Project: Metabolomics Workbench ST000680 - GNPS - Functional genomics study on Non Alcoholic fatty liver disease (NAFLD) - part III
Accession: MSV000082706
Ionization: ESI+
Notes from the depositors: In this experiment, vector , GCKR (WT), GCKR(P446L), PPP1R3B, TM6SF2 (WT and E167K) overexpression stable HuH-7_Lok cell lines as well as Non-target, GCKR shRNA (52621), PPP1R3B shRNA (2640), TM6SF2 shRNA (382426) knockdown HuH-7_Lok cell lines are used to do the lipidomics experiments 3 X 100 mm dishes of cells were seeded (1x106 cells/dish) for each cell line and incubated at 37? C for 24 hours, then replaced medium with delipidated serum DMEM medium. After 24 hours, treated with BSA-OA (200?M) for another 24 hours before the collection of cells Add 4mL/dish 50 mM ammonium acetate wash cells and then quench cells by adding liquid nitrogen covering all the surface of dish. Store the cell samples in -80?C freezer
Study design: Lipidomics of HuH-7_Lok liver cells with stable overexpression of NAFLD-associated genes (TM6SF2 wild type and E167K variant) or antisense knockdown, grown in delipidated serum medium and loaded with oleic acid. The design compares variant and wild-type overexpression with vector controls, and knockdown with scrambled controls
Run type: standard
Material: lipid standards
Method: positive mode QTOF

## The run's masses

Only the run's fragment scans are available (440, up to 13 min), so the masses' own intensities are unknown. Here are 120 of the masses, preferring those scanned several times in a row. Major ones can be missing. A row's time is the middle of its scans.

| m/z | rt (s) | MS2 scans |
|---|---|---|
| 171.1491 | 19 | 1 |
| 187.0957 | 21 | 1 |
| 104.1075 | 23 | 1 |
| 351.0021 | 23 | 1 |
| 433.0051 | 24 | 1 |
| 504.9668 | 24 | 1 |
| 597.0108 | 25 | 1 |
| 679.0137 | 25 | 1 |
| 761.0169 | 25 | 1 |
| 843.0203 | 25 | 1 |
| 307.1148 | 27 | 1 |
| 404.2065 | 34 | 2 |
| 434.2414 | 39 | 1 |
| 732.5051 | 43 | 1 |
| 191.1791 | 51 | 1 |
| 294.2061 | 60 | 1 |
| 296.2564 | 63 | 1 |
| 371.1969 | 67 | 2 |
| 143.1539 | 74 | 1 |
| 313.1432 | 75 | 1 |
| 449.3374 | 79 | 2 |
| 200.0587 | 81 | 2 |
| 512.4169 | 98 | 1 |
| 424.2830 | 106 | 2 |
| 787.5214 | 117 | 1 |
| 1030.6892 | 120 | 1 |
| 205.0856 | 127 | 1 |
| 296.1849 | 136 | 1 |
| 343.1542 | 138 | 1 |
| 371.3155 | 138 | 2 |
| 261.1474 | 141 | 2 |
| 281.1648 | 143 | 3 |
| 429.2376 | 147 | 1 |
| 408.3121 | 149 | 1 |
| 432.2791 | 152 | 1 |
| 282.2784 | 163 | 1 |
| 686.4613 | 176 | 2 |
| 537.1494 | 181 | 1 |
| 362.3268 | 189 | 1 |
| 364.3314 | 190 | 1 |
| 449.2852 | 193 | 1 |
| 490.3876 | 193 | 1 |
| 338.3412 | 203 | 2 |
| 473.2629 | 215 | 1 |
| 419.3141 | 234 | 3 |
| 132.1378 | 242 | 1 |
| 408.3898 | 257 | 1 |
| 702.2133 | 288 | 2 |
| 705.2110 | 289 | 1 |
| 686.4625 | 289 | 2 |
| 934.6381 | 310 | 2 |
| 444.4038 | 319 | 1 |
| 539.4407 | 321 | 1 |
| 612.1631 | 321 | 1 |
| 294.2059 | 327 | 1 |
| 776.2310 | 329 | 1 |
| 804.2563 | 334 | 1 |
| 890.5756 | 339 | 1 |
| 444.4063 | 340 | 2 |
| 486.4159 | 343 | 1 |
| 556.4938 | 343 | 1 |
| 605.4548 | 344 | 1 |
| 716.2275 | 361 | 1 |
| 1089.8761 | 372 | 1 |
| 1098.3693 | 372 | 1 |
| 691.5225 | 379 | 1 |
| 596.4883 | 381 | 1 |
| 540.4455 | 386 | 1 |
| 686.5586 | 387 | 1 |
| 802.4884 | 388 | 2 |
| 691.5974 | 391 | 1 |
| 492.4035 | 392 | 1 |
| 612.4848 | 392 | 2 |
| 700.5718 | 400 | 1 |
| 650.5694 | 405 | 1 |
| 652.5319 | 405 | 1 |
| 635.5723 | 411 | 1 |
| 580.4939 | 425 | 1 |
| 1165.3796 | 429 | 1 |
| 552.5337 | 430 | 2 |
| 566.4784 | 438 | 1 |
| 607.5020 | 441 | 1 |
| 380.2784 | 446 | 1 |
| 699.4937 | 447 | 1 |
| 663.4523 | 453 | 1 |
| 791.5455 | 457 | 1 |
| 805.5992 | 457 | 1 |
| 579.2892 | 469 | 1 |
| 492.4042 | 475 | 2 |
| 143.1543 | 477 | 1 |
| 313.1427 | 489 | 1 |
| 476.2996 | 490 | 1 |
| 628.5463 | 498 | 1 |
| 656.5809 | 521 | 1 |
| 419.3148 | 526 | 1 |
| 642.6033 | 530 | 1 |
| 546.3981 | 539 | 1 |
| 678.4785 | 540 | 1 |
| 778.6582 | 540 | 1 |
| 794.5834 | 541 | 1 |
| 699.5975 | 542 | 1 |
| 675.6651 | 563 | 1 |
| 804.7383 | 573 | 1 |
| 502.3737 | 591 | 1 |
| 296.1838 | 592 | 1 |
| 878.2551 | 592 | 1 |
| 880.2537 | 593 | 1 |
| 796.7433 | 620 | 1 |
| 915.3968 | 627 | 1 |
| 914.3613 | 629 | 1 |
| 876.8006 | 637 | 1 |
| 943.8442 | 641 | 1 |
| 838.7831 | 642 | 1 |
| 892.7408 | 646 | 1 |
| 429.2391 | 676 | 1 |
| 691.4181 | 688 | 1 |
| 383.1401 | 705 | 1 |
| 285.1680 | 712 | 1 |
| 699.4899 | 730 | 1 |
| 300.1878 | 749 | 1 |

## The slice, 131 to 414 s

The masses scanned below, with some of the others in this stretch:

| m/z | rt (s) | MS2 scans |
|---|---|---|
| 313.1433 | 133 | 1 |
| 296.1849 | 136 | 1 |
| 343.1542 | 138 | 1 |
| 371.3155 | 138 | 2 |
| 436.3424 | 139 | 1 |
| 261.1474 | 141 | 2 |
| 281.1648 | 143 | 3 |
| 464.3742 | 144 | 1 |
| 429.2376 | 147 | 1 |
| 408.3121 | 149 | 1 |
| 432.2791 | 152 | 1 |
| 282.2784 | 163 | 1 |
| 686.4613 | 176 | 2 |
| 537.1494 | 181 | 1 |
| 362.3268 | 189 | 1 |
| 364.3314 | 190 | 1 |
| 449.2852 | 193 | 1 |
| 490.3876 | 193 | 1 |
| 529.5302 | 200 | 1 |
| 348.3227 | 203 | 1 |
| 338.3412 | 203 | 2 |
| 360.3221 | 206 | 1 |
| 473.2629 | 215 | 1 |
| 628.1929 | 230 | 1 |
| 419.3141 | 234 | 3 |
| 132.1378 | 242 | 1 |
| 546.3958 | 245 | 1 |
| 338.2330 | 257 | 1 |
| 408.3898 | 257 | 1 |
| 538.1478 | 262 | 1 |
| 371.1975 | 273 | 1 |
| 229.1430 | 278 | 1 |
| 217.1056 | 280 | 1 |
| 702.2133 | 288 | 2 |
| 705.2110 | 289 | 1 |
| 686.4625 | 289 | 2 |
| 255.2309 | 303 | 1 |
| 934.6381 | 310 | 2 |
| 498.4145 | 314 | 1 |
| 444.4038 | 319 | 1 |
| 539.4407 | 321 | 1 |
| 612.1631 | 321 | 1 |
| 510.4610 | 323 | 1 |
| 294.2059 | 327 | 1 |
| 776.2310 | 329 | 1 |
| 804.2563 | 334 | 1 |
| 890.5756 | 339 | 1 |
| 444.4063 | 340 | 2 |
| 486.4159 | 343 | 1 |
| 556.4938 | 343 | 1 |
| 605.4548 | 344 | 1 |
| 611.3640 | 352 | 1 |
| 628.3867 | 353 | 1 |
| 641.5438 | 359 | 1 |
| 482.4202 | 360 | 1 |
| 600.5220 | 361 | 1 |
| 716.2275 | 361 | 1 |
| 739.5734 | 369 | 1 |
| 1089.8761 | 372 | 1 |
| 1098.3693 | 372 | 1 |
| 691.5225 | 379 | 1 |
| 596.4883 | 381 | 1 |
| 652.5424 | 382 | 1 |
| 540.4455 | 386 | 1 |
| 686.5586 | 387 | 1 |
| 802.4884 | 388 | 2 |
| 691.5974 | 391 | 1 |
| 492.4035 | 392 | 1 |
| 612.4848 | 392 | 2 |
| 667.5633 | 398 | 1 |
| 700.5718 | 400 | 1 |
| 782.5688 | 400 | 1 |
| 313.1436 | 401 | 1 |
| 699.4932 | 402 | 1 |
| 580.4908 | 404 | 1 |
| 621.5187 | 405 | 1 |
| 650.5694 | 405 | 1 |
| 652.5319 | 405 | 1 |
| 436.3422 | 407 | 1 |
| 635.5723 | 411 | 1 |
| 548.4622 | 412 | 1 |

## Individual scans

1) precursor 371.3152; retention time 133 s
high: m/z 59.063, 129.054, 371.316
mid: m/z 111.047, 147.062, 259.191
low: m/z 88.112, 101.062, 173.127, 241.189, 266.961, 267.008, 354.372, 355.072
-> The ion is C22H43O4+. A better scan would help confirm this.

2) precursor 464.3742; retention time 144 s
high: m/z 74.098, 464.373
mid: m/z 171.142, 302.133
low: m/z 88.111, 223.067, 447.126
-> Best ion formula, uncertain: C28H50NO4+. Confidence 0.87.
Annotated peaks:
- 74.098: C4H12N+
- 464.373: C28H50NO4+ precursor

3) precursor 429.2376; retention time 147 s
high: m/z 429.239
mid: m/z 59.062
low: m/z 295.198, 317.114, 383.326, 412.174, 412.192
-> Best ion formula, uncertain: C24H38KO4+. This ion alone may not settle the call.

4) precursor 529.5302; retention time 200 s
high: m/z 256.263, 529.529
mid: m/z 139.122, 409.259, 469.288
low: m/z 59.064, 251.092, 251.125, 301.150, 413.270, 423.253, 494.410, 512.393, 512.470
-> Formula candidates: C32H69N2O3+, score 0.09. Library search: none.

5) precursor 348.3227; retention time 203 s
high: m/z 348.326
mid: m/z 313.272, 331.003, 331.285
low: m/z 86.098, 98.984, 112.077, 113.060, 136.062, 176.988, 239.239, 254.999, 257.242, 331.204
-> Small ions: 112.077 C6H10NO+, 86.098 C5H12N+. Formula: undetermined. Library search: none.

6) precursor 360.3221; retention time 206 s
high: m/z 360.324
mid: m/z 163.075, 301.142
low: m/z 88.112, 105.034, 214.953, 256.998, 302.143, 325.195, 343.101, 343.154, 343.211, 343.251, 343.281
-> The ion is C22H43NNaO+. This ion alone may not settle the call.

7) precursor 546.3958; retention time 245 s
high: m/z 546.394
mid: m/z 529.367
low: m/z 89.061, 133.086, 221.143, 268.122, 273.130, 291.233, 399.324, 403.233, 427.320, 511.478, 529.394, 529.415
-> Best ion formula, uncertain: C29H56NO8+. Confidence 0.53.
Annotated peaks:
- 291.233: C19H31O2+
- 399.324: C27H43O2+
- 403.233: C20H35O8+
- 427.320: C28H43O3+
- 546.394: C29H56NO8+ precursor

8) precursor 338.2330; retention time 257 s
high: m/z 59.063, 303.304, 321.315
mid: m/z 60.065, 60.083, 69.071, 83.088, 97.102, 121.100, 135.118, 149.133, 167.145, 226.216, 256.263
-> Small ions: 149.133 C11H17+, 135.118 C10H15+, 97.102 C7H13+, 69.071 C5H9+. Formula: undetermined. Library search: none.

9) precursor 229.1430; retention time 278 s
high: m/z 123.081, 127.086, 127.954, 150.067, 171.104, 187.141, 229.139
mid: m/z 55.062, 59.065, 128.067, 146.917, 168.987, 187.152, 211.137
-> Best ion formula, uncertain: C12H21O4+. The call may need more than this one scan.

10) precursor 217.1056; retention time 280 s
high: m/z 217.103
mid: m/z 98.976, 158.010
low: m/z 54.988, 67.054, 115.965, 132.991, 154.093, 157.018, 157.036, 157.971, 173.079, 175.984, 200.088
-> Small ions: 67.054 C5H7+. Formula: undetermined. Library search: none.

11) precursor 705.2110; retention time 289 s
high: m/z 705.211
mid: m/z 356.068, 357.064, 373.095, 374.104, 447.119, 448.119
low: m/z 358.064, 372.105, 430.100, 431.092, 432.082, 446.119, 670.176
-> Mass differences fit H2O + NH3 to 670.176. Formula candidates: C27H37N4O18+, score 0.11. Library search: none.

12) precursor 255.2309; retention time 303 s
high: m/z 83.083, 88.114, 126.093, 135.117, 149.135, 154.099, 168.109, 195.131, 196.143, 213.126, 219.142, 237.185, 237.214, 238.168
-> Formula: undetermined. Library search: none.

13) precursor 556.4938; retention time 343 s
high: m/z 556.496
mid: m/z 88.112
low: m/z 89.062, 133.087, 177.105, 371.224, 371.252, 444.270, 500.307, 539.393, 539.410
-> Small ions: 88.112 C5H14N+. Formula candidates: C33H66NO5+, score 0.29. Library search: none.

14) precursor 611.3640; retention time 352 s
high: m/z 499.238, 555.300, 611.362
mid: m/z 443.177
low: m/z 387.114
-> Best ion formula, uncertain: C40H52O3P+. Confidence 0.66.
Ranked candidates for C40H51O3P [M+H]+:
- CC(C)(C)c1ccc(OP(Oc2ccc(-c3ccccc3)cc2)Oc2ccc(C(C)(C)C)cc2C(C)(C)C)c(C(C)(C)C)c1 (in silico) 10%
- something else 90%
Annotated peaks:
- 387.114: C24H20O3P+
- 443.177: C28H28O3P+
- 499.238: C32H36O3P+
- 555.300: C36H44O3P+ loss of C4H8
- 611.362: C40H52O3P+ precursor

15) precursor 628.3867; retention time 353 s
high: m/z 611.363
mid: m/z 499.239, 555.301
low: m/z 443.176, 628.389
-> Mass differences fit NH3 to 611.363. Formula candidates: C29H58NO13+, score 0.35; C39H51FN3O3+, score 0.09. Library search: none.

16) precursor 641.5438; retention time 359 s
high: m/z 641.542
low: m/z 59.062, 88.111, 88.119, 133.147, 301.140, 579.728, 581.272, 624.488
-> Best ion formula, uncertain: C37H73N2O6+. This ion alone may not settle the call.

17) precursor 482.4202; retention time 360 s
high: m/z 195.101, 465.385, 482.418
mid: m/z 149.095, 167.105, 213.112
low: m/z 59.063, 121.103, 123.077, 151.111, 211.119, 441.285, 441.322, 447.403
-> Formula candidates: C29H56NO4+, score 0.69. Under C29H56NO4+: peaks explained: 213.112 C11H17O4+, 195.101 C11H15O3+, 151.111 C10H15O+, 149.095 C10H13O+. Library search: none.

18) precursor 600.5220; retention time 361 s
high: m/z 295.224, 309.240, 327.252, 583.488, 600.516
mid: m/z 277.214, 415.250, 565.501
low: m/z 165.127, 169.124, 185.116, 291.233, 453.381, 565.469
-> Likely formula C35H66O6 ([M+NH4]+, ion C35H70NO6+). Confidence 0.73.
Annotated peaks:
- 165.127: C11H17O+
- 185.116: C10H17O3+
- 277.214: C18H29O2+
- 291.233: C19H31O2+
- 295.224: C18H31O3+
- 309.240: C19H33O3+
- 327.252: C19H35O4+
- 583.488: C35H67O6+ loss of NH3
- 600.516: C35H70NO6+ precursor

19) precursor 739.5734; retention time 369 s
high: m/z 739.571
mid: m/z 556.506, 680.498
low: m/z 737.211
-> Likely formula C40H81N2O6P ([M+Na]+, ion C40H81N2NaO6P+). Confidence 0.89.
Annotated peaks:
- 680.498: C37H72NNaO6P+ loss of C3H9N
- 739.571: C40H81N2NaO6P+ precursor

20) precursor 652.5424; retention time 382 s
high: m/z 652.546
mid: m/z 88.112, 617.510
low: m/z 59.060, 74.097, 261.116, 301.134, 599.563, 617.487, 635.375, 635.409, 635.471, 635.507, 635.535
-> Mass differences fit H2O + NH3 to 617.510. Small ions: 88.112 C5H14N+, 74.097 C4H12N+, 59.060 C2H7N2+. Formula: undetermined. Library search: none.

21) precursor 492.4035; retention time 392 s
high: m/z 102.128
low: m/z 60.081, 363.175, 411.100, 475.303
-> Small ions: 102.128 C6H16N+. Formula candidates: C30H54NO4+, score 0.31. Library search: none.

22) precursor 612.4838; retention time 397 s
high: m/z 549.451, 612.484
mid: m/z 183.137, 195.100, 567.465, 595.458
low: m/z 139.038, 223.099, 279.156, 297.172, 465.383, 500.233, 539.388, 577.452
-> Mass differences fit NH3 to 595.458, CH3NO to 567.465. Formula candidates: C35H66NO7+, score 0.75. If right, neutral C35H62O7, [M+NH4]+. Under C35H66NO7+: fragment formulas: 595.458 C35H63O7+, 567.465 C34H63O6+, 549.451 C34H61O5+, 279.156 C16H23O4+, 195.100 C11H15O3+, 183.137 C11H19O2+, 139.038 C7H7O3+. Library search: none.

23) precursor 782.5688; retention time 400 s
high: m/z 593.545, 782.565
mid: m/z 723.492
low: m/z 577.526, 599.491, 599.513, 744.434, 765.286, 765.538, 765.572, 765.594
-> Likely formula C42H82NO8P ([M+Na]+, ion C42H82NNaO8P+). Confidence 0.88.
Annotated peaks:
- 723.492: C39H73NaO8P+ loss of C3H9N
- 765.538: C42H79NaO8P+ loss of NH3
- 782.565: C42H82NNaO8P+ precursor

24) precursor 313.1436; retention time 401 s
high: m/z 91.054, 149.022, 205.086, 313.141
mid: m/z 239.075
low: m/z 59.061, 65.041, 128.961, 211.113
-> [M+H]+ of C19H20O4; probably Benzyl butyl phthalate, CCCCOC(=O)c1ccccc1C(=O)OCc1ccccc1 or a near isomer. Confidence 0.81.
Ranked candidates for C19H20O4 [M+H]+:
- Benzyl butyl phthalate, CCCCOC(=O)c1ccccc1C(=O)OCc1ccccc1 45%
- something else 55%
Annotated peaks:
- 91.054: C7H7+
- 149.022: C8H5O3+
- 205.086: C12H13O3+
- 313.141: C19H21O4+ precursor

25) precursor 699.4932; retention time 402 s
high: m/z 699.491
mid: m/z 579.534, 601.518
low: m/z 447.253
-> A weak lead: PA 34:0, C37H73O8P, [M+Na]+. A better scan would help confirm this. Confidence 0.66.
Annotated peaks:
- 447.253: C22H40O7P+
- 579.534: C35H72NaO4+
- 601.518: C37H70NaO4+ loss of H3PO4
- 699.491: C37H73NaO8P+ precursor

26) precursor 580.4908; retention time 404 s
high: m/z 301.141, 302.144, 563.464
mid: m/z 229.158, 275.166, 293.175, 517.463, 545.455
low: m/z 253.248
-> The ion is C35H66NO5+. A better scan would help confirm this.

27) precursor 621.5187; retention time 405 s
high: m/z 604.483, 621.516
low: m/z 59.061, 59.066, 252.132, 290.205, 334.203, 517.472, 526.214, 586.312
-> Best ion formula, uncertain: C37H69N2O5+. This ion alone may not settle the call.

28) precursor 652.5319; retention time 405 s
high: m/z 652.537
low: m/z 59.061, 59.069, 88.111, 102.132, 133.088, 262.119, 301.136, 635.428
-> Small ions: 88.111 C5H14N+, 59.061 C2H7N2+. Formula: undetermined. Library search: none.

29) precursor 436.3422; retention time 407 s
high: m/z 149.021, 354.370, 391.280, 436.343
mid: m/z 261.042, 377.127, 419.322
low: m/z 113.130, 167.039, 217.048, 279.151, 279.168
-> Best ion formula, uncertain: C26H46NO4+. The call may need more than this one scan.

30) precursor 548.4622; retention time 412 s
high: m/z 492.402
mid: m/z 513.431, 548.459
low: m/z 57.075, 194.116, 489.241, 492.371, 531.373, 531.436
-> Mass differences fit C4H8 to 492.402. Formula candidates: C34H62NO4+, score 0.33. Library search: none.

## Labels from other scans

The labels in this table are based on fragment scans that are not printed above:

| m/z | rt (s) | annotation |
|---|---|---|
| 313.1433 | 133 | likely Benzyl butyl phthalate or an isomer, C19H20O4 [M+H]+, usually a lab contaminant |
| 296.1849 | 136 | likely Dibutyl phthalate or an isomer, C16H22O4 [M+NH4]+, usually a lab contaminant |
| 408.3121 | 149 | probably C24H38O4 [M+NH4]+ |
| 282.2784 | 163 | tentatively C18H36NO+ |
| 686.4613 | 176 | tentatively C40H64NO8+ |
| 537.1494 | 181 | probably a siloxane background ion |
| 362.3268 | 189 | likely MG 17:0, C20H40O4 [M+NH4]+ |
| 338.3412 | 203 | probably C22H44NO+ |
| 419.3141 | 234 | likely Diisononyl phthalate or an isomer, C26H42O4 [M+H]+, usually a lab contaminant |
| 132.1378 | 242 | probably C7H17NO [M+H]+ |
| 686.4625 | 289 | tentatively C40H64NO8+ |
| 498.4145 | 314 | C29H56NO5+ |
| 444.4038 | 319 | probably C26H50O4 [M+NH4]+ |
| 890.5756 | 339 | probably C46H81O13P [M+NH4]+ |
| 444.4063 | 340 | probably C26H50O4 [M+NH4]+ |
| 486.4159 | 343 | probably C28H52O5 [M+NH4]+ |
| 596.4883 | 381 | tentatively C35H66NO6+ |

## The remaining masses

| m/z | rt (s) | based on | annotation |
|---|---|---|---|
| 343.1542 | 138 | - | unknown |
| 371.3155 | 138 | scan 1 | probably C22H43O4+ |
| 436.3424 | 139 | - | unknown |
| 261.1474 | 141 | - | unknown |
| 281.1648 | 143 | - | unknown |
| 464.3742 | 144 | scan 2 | tentatively C28H50NO4+ |
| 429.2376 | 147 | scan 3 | tentatively C24H38KO4+ |
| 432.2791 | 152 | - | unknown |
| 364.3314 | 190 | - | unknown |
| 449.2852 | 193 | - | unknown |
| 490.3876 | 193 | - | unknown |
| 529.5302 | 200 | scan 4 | unknown |
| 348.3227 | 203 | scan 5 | unknown |
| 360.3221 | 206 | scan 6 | probably C22H43NNaO+ |
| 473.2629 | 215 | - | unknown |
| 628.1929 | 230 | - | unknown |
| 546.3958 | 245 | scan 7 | tentatively C29H56NO8+ |
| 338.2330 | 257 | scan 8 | unknown |
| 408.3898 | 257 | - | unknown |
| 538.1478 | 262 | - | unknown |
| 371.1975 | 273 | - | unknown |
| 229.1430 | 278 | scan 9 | tentatively C12H21O4+ |
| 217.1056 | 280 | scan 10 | unknown |
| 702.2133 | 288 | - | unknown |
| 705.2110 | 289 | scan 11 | unknown |
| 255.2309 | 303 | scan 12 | unknown |
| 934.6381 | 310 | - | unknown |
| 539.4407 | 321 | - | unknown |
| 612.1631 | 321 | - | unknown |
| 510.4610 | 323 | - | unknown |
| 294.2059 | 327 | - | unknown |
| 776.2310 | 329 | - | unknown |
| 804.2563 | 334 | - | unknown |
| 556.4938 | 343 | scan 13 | unknown |
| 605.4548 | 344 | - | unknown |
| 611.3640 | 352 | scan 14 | tentatively C40H52O3P+ |
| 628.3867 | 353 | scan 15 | unknown |
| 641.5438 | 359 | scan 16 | tentatively C37H73N2O6+ |
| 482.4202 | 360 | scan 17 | unknown |
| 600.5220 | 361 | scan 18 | probably C35H66O6 [M+NH4]+ |
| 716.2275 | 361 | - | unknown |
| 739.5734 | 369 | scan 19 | probably C40H81N2O6P [M+Na]+ |
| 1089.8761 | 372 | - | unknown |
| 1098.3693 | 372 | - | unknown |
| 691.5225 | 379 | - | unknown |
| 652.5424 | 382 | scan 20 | unknown |
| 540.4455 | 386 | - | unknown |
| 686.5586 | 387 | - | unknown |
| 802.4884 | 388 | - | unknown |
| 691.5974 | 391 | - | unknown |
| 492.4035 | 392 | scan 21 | unknown |
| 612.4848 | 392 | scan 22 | unknown |
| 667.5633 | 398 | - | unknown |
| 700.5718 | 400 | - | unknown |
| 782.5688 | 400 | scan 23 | probably C42H82NO8P [M+Na]+ |
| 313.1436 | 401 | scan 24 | likely Benzyl butyl phthalate or an isomer, C19H20O4 [M+H]+, usually a lab contaminant |
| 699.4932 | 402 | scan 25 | tentatively PA 34:0, C37H73O8P [M+Na]+ |
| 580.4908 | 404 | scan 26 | probably C35H66NO5+ |
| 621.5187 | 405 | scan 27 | tentatively C37H69N2O5+ |
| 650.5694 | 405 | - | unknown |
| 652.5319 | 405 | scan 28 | unknown |
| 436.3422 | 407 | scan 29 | tentatively C26H46NO4+ |
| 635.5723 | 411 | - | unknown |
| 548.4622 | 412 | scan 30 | unknown |